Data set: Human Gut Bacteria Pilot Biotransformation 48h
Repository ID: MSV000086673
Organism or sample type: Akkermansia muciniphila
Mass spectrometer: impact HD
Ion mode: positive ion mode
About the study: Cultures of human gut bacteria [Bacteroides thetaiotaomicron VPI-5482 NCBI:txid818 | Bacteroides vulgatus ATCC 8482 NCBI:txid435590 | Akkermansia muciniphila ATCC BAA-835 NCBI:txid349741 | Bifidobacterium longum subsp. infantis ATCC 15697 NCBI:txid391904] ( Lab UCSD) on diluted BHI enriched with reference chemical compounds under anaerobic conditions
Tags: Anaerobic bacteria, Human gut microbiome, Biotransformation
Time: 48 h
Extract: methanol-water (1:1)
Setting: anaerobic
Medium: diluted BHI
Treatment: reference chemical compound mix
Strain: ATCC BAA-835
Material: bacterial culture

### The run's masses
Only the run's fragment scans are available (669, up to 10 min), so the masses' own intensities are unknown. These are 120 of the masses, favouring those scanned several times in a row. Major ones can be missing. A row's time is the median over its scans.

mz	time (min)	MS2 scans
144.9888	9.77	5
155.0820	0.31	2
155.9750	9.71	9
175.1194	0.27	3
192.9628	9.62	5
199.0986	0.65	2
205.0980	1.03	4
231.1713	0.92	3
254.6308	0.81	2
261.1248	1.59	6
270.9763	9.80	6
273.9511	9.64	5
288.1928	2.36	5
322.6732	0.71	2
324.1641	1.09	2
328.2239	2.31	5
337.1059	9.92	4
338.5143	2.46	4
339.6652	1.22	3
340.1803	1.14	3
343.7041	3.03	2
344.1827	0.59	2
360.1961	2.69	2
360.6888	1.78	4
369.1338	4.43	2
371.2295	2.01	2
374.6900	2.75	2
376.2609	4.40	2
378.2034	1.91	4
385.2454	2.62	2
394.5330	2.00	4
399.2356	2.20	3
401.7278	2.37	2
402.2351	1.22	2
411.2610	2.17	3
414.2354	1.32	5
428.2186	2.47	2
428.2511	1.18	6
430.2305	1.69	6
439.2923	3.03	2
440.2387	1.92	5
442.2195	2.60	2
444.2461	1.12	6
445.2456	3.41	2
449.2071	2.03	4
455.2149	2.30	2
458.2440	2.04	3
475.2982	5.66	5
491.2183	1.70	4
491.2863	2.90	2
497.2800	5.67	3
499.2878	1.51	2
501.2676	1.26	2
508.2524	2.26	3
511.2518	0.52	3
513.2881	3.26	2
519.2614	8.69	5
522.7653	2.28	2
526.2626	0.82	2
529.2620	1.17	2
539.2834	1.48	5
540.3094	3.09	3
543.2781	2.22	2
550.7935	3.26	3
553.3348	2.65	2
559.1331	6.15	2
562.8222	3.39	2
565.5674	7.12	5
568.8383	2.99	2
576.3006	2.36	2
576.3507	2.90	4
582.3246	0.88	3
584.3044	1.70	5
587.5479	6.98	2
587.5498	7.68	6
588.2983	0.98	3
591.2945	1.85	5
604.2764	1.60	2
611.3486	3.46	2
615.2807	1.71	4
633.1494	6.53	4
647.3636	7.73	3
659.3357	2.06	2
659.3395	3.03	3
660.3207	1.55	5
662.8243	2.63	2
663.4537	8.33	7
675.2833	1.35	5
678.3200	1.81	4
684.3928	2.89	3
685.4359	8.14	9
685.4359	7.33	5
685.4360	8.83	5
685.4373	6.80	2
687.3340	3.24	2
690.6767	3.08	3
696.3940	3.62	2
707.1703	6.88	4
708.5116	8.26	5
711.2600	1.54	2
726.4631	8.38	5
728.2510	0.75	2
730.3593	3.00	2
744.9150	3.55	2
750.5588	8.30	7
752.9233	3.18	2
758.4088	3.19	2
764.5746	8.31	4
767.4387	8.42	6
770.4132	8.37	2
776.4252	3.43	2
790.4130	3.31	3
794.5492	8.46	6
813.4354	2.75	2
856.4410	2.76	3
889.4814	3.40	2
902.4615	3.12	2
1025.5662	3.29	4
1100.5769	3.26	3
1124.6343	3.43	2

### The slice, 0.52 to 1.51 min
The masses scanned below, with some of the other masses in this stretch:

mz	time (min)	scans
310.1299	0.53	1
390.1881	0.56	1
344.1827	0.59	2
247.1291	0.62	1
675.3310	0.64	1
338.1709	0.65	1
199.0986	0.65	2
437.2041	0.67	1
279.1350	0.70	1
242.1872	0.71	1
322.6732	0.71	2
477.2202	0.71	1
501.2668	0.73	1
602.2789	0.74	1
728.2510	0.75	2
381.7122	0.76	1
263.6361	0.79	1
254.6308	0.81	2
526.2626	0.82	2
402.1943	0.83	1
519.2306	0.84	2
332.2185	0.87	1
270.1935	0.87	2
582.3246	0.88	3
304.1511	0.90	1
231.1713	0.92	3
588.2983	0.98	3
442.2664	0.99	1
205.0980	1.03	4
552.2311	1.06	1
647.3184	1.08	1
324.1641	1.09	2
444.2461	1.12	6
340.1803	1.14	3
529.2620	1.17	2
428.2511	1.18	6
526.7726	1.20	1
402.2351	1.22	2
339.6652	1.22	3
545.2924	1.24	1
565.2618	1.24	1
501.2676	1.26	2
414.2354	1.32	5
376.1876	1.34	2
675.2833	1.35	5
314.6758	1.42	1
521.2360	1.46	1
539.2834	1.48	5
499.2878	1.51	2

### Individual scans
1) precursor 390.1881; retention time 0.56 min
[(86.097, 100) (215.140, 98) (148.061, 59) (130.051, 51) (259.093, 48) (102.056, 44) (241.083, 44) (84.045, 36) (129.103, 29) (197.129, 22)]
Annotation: Assigned product ions: 215.140 C10H19N2O3+, 148.061 C5H10NO4+, 86.097 C5H12N+. Tentatively Leu-Glu-Glu, CC(C)CC(N)C(=O)NC(CCC(=O)O)C(=O)NC(CCC(=O)O)C(=O)O or a related isomer (C16H27N3O8, [M+H]+). Estimated probability 0.52. Likely class: Polypeptides.
Ranked candidates for C16H27N3O8 [M+H]+:
- 0.40 Leu-Glu-Glu, CC(C)CC(N)C(=O)NC(CCC(=O)O)C(=O)NC(CCC(=O)O)C(=O)O
- 0.06 Ile-Glu-Glu, CCC(C)C(N)C(=O)NC(CCC(=O)O)C(=O)NC(CCC(=O)O)C(=O)O
- 0.54 none of these

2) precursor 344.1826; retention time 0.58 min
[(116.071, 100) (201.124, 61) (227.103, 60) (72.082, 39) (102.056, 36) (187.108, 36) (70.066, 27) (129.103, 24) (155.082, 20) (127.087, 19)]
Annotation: Peaks explained: 201.124 C9H17N2O3+, 116.071 C5H10NO2+. Tentatively Glu-Val-Pro, CC(C)C(NC(=O)C(N)CCC(=O)O)C(=O)N1CCCC1C(=O)O or a related isomer (C15H25N3O6, [M+H]+). Estimated probability 0.54. Likely class: Carboxylic acids and derivatives.

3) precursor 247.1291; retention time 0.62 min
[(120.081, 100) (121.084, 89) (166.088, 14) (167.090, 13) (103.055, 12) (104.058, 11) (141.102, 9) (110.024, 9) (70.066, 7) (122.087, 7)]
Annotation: Tentatively aspartylleucine, CC(C)CC(NC(=O)C(N)CC(=O)O)C(=O)O or a related isomer (C10H18N2O5, [M+H]+). Estimated probability 0.52. Likely class: Carboxylic acids and derivatives.
Ranked candidates for C10H18N2O5 [M+H]+:
- 0.24 aspartylleucine, CC(C)CC(NC(=O)C(N)CC(=O)O)C(=O)O
- 0.76 none of these

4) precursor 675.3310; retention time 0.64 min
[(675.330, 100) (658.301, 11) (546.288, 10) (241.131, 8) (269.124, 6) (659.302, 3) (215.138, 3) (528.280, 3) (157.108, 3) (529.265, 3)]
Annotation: Precursor loses C5H7NO3 to 546.288. Fragment formulas: 269.124 C10H21O8+, 241.131 C10H17N4O3+. C27H47N8O12+; most likely C27H46N8O12 as [M+H]+. No structure assigned. Estimated probability 0.84.
Ranked candidates for C27H46N8O12 [M+H]+:
- 0.16 CC(C)CC(NC(=O)C(CCC(=O)O)NC(=O)C(N)CCCN=C(N)N)C(=O)NC(CCC(=O)O)C(=O)NC(CCC(=O)O)C(=O)O
- 0.05 CCC(C)C(NC(=O)C(CCC(=O)O)NC(=O)C(N)CCCNC(=N)N)C(=O)NC(CCC(=O)O)C(=O)NC(CCC(=O)O)C(=O)O (in silico)
- 0.79 none of these

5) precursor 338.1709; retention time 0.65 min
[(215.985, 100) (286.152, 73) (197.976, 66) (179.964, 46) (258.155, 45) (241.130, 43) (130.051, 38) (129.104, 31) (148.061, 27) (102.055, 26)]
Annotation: Low-mass fragments fit 130.051 C5H8NO3+, 102.055 C4H8NO2+.

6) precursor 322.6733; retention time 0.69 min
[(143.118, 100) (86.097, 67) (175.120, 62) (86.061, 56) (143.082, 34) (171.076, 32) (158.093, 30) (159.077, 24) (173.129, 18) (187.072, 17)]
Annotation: Low-mass fragments fit 86.097 C5H12N+, 86.061 C4H8NO+. Often a marker: 86.097 (leucine or isoleucine immonium); isomers are possible.

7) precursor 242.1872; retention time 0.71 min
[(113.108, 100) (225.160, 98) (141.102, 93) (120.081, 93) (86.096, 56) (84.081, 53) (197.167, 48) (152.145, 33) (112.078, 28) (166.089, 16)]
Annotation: Precursor loses NH3 to 225.160, CH3NO to 197.167. Best ion formula, uncertain: C12H24N3O2+. Estimated probability 0.59.
Ranked candidates for C12H23N3O2 [M+H]+:
- 0.13 3-(4-aminobutyl)-6-(2-methylpropyl)piperazine-2,5-dione, CC(C)CC1NC(=O)C(CCCCN)NC1=O
- 0.87 none of these

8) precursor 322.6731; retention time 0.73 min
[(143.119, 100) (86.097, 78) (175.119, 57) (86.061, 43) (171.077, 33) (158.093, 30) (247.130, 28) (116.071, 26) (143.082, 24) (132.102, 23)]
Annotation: Low-mass fragments fit 116.071 C5H10NO2+, 86.097 C5H12N+, 86.061 C4H8NO+. Often a marker: 86.097 (leucine or isoleucine immonium); isomers are possible.

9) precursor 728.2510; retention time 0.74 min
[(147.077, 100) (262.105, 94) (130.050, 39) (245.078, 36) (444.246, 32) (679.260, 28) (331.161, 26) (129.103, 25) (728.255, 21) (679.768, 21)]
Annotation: Low-mass fragments fit 147.077 C5H11N2O3+, 130.050 C5H8NO3+.

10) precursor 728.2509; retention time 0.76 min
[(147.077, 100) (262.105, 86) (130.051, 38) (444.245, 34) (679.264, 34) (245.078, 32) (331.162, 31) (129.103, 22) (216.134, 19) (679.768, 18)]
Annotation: Low-mass fragments fit 147.077 C5H11N2O3+, 130.051 C5H8NO3+.

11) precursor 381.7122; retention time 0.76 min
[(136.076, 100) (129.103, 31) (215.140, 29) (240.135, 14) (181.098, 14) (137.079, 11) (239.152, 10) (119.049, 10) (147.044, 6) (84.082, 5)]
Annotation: Low-mass fragments fit 136.076 C8H10NO+, 84.082 C5H10N+. Often a marker: 136.076 (tyrosine immonium); isomers are possible.

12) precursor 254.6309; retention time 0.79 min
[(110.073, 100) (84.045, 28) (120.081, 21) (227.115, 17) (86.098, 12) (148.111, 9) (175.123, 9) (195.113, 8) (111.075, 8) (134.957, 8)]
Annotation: Unassigned.

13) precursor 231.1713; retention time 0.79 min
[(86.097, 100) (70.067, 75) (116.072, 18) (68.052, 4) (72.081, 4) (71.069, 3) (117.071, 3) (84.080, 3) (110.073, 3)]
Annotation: C11H23N2O3+; most likely C11H22N2O3 as [M+H]+. No structure assigned. Estimated probability 0.71. Likely class: Carboxylic acids and derivatives. A better scan would help confirm this.

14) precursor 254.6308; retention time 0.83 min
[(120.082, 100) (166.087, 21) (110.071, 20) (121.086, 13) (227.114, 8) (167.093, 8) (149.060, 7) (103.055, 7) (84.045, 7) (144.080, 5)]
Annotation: Not annotated.

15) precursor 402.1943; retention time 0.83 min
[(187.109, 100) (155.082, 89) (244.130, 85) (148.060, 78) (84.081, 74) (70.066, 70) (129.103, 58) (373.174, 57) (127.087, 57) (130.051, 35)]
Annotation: Low-mass fragments fit 130.051 C5H8NO3+, 129.103 C6H13N2O+, 127.087 C6H11N2O+, 84.081 C5H10N+, 70.066 C4H8N+. Often a marker: 84.081 (lysine or pipecolate immonium), 70.066 (proline immonium); isomers are possible.

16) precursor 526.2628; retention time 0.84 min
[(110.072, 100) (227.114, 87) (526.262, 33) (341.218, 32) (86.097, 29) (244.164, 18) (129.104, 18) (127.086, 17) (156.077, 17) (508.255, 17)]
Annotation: Precursor loses H2O to 508.255. C22H36N7O8+; most likely C22H35N7O8 as [M+H]+. No structure assigned. Estimated probability 0.92. Likely class: Polypeptides. A better scan would help confirm this.
Ranked candidates for C22H35N7O8 [M+H]+:
- 0.12 CCC(C)C(NC(=O)CNC(=O)C(N)CCC(=O)O)C(=O)NC(Cc1cnc[nH]1)C(=O)NC(C)C(=O)O (in silico)
- 0.07 CC(C)CC(NC(=O)CNC(=O)C(N)CCC(=O)O)C(=O)NC(Cc1cnc[nH]1)C(=O)NC(C)C(=O)O
- 0.81 none of these

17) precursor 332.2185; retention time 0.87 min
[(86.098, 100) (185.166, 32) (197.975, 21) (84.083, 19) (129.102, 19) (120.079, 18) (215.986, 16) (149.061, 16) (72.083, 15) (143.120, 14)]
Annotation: Assigned ions: 185.166 C10H21N2O+, 129.102 C6H13N2O+, 86.098 C5H12N+. C15H30N3O5+; most likely C15H29N3O5 as [M+H]+. No structure assigned. Estimated probability 0.84.
Ranked candidates for C15H29N3O5 [M+H]+:
- 0.15 Marimastat, CNC(=O)C(NC(=O)C(CC(C)C)C(O)C(=O)NO)C(C)(C)C
- 0.04 Ile-Ser-Ile, CCC(C)C(N)C(=O)NC(CO)C(=O)NC(C(=O)O)C(C)CC
- 0.04 Ile-Ile-Ser, CCC(C)C(N)C(=O)NC(C(=O)NC(CO)C(=O)O)C(C)CC
- 0.04 Ile-Leu-Ser, CCC(C)C(N)C(=O)NC(CC(C)C)C(=O)NC(CO)C(=O)O
- 0.03 Leu-Ser-Ile, CCC(C)C(NC(=O)C(CO)NC(=O)C(N)CC(C)C)C(=O)O
- 0.70 none of these

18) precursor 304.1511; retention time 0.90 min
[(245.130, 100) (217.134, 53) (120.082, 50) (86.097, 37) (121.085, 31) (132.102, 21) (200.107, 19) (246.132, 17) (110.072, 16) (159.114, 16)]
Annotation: Best ion formula, uncertain: C12H22N3O6+. A better scan would help confirm this. Estimated probability 0.81.
Ranked candidates for C12H21N3O6 [M+H]+:
- 0.06 Gly-Asp-Leu, CC(C)CC(NC(=O)C(CC(=O)O)NC(=O)CN)C(=O)O
- 0.04 Asp-Gly-Ile, CCC(C)C(NC(=O)CNC(=O)C(N)CC(=O)O)C(=O)O
- 0.04 Asp-Gly-Leu, CC(C)CC(NC(=O)CNC(=O)C(N)CC(=O)O)C(=O)O
- 0.86 none of these

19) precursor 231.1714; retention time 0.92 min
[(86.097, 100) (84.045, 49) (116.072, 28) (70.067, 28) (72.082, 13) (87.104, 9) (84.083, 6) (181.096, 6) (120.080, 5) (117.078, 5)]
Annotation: C11H23N2O3+; most likely C11H22N2O3 as [M+H]+. No structure assigned. Estimated probability 0.92. Likely class: Carboxylic acids and derivatives. A better scan would help confirm this.

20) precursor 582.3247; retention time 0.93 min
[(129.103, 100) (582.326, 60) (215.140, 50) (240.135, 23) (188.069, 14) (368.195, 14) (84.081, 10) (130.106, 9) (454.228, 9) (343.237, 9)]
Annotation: Assigned product ions: 240.135 C11H18N3O3+, 215.140 C10H19N2O3+, 129.103 C6H13N2O+. C26H44N7O8+; most likely C26H43N7O8 as [M+H]+. No structure assigned. Estimated probability 0.81.
Ranked candidates for C26H43N7O8 [M+H]+:
- 0.14 CC(C)C(NC(=O)C1CCCN1C(=O)C(CCCCN)NC(=O)C(CCC(N)=O)NC(=O)C1CCC(=O)N1)C(=O)O (in silico)
- 0.86 none of these

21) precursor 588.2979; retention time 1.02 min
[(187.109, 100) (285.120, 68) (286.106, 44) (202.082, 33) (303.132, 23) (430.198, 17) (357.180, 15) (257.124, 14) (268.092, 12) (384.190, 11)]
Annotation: Assigned ions: 430.198 C22H28N3O6+, 303.132 C11H19N4O6+, 257.124 C9H21O8+, 202.082 C7H12N3O4+, 187.109 C8H15N2O3+. Best ion formula, uncertain: C24H42N7O10+. Estimated probability 0.61.

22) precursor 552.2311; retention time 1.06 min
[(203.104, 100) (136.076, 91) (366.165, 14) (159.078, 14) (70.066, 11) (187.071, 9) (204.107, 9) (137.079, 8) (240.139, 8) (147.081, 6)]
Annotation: Tentatively CC(NC(=O)C(N)CC(=O)O)C(=O)NC(Cc1ccc(O)cc1)C(=O)N1CCCC1C(=O)NC(CO)C(=O)O or a related isomer (C24H33N5O10, [M+H]+). Estimated probability 0.51. Likely class: Polypeptides.
Ranked candidates for C24H33N5O10 [M+H]+:
- 0.24 CC(NC(=O)C(N)CC(=O)O)C(=O)NC(Cc1ccc(O)cc1)C(=O)N1CCCC1C(=O)NC(CO)C(=O)O
- 0.03 NCC(=O)NC(CCC(=O)O)C(=O)NC(Cc1ccc(O)cc1)C(=O)N1CCCC1C(=O)NC(CO)C(=O)O (in silico)
- 0.73 none of these

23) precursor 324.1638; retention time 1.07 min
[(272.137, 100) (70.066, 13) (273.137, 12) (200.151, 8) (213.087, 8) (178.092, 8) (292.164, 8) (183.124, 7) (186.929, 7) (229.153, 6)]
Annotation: Low-mass fragments fit 70.066 C4H8N+.

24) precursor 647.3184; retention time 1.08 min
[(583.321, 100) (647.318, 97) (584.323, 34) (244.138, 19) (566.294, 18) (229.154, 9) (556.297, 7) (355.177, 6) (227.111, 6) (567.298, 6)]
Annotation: Best ion formula, uncertain: C26H47N8O9S+. Estimated probability 0.87.

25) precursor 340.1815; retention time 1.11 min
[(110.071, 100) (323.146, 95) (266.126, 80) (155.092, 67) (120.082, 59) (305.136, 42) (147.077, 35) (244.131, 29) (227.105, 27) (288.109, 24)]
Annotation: Low-mass fragments fit 147.077 C5H11N2O3+, 120.082 C8H10N+, 110.071 C5H8N3+. Often a marker: 120.082 (phenylalanine immonium), 110.071 (histidine immonium); isomers are possible.

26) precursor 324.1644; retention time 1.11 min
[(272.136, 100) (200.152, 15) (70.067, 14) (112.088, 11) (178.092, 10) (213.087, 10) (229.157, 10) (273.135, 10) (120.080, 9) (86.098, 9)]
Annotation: Low-mass fragments fit 120.080 C8H10N+, 86.098 C5H12N+.

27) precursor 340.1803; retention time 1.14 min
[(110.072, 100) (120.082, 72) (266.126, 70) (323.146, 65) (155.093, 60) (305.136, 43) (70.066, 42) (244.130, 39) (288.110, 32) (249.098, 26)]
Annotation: Low-mass fragments fit 155.093 C6H11N4O+, 120.082 C8H10N+, 110.072 C5H8N3+. Often a marker: 120.082 (phenylalanine immonium), 110.072 (histidine immonium); isomers are possible.

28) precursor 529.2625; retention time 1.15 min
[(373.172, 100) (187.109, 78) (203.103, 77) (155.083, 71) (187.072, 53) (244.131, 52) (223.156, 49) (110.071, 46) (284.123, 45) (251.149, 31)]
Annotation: Best ion formula, uncertain: C22H37N6O9+. A better scan would help confirm this. Estimated probability 0.74.

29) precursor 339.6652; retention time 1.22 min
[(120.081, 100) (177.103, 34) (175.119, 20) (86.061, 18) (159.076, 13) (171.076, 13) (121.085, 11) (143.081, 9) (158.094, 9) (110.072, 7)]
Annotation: Low-mass fragments fit 120.081 C8H10N+, 110.072 C5H8N3+, 86.061 C4H8NO+. Often a marker: 120.081 (phenylalanine immonium); isomers are possible.

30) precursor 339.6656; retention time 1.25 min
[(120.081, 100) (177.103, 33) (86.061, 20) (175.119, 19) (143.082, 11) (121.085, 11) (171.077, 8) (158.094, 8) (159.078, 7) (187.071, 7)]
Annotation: Low-mass fragments fit 120.081 C8H10N+, 86.061 C4H8NO+. Often a marker: 120.081 (phenylalanine immonium); isomers are possible.

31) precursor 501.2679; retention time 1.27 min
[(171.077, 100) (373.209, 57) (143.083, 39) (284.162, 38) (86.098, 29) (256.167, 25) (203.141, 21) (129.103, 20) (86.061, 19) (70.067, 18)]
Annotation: C21H37N6O8+; most likely C21H36N6O8 as [M+H]+. No structure assigned. Estimated probability 0.89.
Ranked candidates for C21H36N6O8 [M+H]+:
- 0.11 CCC(C)C(NC(=O)CNC(=O)C1CC(O)CN1C(=O)C(C)NC(=O)CN)C(=O)NC(C)C(=O)O (in silico)
- 0.89 none of these

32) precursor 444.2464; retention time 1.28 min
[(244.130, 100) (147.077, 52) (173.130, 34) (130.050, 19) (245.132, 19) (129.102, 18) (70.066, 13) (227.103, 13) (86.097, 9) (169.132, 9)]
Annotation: Fragments: 244.130 C10H18N3O4+, 173.130 C8H17N2O2+, 147.077 C5H11N2O3+. Best ion formula, uncertain: C19H34N5O7+. Estimated probability 0.68.

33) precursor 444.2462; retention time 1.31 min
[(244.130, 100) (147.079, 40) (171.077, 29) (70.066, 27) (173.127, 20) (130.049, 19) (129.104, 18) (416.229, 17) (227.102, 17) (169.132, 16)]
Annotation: Best ion formula, uncertain: C19H34N5O7+. Estimated probability 0.53.

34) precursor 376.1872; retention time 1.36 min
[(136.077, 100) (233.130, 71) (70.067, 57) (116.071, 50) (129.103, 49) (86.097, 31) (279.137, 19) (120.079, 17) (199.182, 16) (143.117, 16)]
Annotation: Tentatively Pro-Tyr-Pro, O=C(NC(Cc1ccc(O)cc1)C(=O)N1CCCC1C(=O)O)C1CCCN1 or a related isomer (C19H25N3O5, [M+H]+). A better scan would help confirm this. Estimated probability 0.51.
Ranked candidates for C19H25N3O5 [M+H]+:
- 0.23 Pro-Tyr-Pro, O=C(NC(Cc1ccc(O)cc1)C(=O)N1CCCC1C(=O)O)C1CCCN1
- 0.03 Tyr-Pro-Pro, NC(Cc1ccc(O)cc1)C(=O)N1CCCC1C(=O)N1CCCC1C(=O)O
- 0.74 none of these

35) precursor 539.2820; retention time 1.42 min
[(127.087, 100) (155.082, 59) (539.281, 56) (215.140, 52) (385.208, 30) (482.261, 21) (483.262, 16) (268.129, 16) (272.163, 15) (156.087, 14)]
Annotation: Low-mass fragments fit 155.082 C7H11N2O2+, 127.087 C6H11N2O+.

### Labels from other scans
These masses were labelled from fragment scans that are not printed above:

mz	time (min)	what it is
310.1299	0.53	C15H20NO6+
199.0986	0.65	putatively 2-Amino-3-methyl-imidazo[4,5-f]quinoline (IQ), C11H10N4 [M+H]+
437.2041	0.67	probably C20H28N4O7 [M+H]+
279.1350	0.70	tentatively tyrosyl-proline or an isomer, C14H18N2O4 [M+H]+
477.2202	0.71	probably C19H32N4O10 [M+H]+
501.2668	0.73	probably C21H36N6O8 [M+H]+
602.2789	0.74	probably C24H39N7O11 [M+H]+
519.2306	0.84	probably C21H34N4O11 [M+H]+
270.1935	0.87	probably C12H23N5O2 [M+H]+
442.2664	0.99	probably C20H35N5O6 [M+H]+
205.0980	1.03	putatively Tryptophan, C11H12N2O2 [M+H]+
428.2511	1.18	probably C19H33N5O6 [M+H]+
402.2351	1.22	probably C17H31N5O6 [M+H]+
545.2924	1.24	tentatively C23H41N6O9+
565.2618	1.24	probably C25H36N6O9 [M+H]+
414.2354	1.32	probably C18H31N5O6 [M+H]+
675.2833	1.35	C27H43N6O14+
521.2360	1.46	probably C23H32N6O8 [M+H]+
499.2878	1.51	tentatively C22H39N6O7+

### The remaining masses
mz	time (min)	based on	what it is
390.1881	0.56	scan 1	tentatively Leu-Glu-Glu or an isomer, C16H27N3O8 [M+H]+
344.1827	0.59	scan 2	tentatively Glu-Val-Pro or an isomer, C15H25N3O6 [M+H]+
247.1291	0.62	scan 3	tentatively aspartylleucine or an isomer, C10H18N2O5 [M+H]+
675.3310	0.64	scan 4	probably C27H46N8O12 [M+H]+
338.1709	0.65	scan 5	no label
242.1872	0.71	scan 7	tentatively C12H24N3O2+
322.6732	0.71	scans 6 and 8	no label
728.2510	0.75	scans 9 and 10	no label
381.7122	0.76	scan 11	no label
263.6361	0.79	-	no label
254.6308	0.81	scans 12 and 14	no label
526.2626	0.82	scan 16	probably C22H35N7O8 [M+H]+
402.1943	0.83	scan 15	no label
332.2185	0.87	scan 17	probably C15H29N3O5 [M+H]+
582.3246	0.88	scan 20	probably C26H43N7O8 [M+H]+
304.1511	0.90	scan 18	tentatively C12H22N3O6+
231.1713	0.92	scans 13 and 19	probably C11H22N2O3 [M+H]+
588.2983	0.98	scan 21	tentatively C24H42N7O10+
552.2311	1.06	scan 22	tentatively CC(NC(=O)C(N)CC(=O)O)C(=O)NC(Cc1ccc(O)cc1)C(=O)N1CCCC1C(=O)NC(CO)C(=O)O or an isomer, C24H33N5O10 [M+H]+
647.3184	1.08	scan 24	tentatively C26H47N8O9S+
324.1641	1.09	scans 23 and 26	no label
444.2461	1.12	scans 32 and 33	tentatively C19H34N5O7+
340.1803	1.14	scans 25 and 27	no label
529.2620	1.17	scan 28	tentatively C22H37N6O9+
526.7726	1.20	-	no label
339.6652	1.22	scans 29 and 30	no label
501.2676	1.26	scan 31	probably C21H36N6O8 [M+H]+
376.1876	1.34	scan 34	tentatively Pro-Tyr-Pro or an isomer, C19H25N3O5 [M+H]+
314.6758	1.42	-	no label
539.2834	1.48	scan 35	no label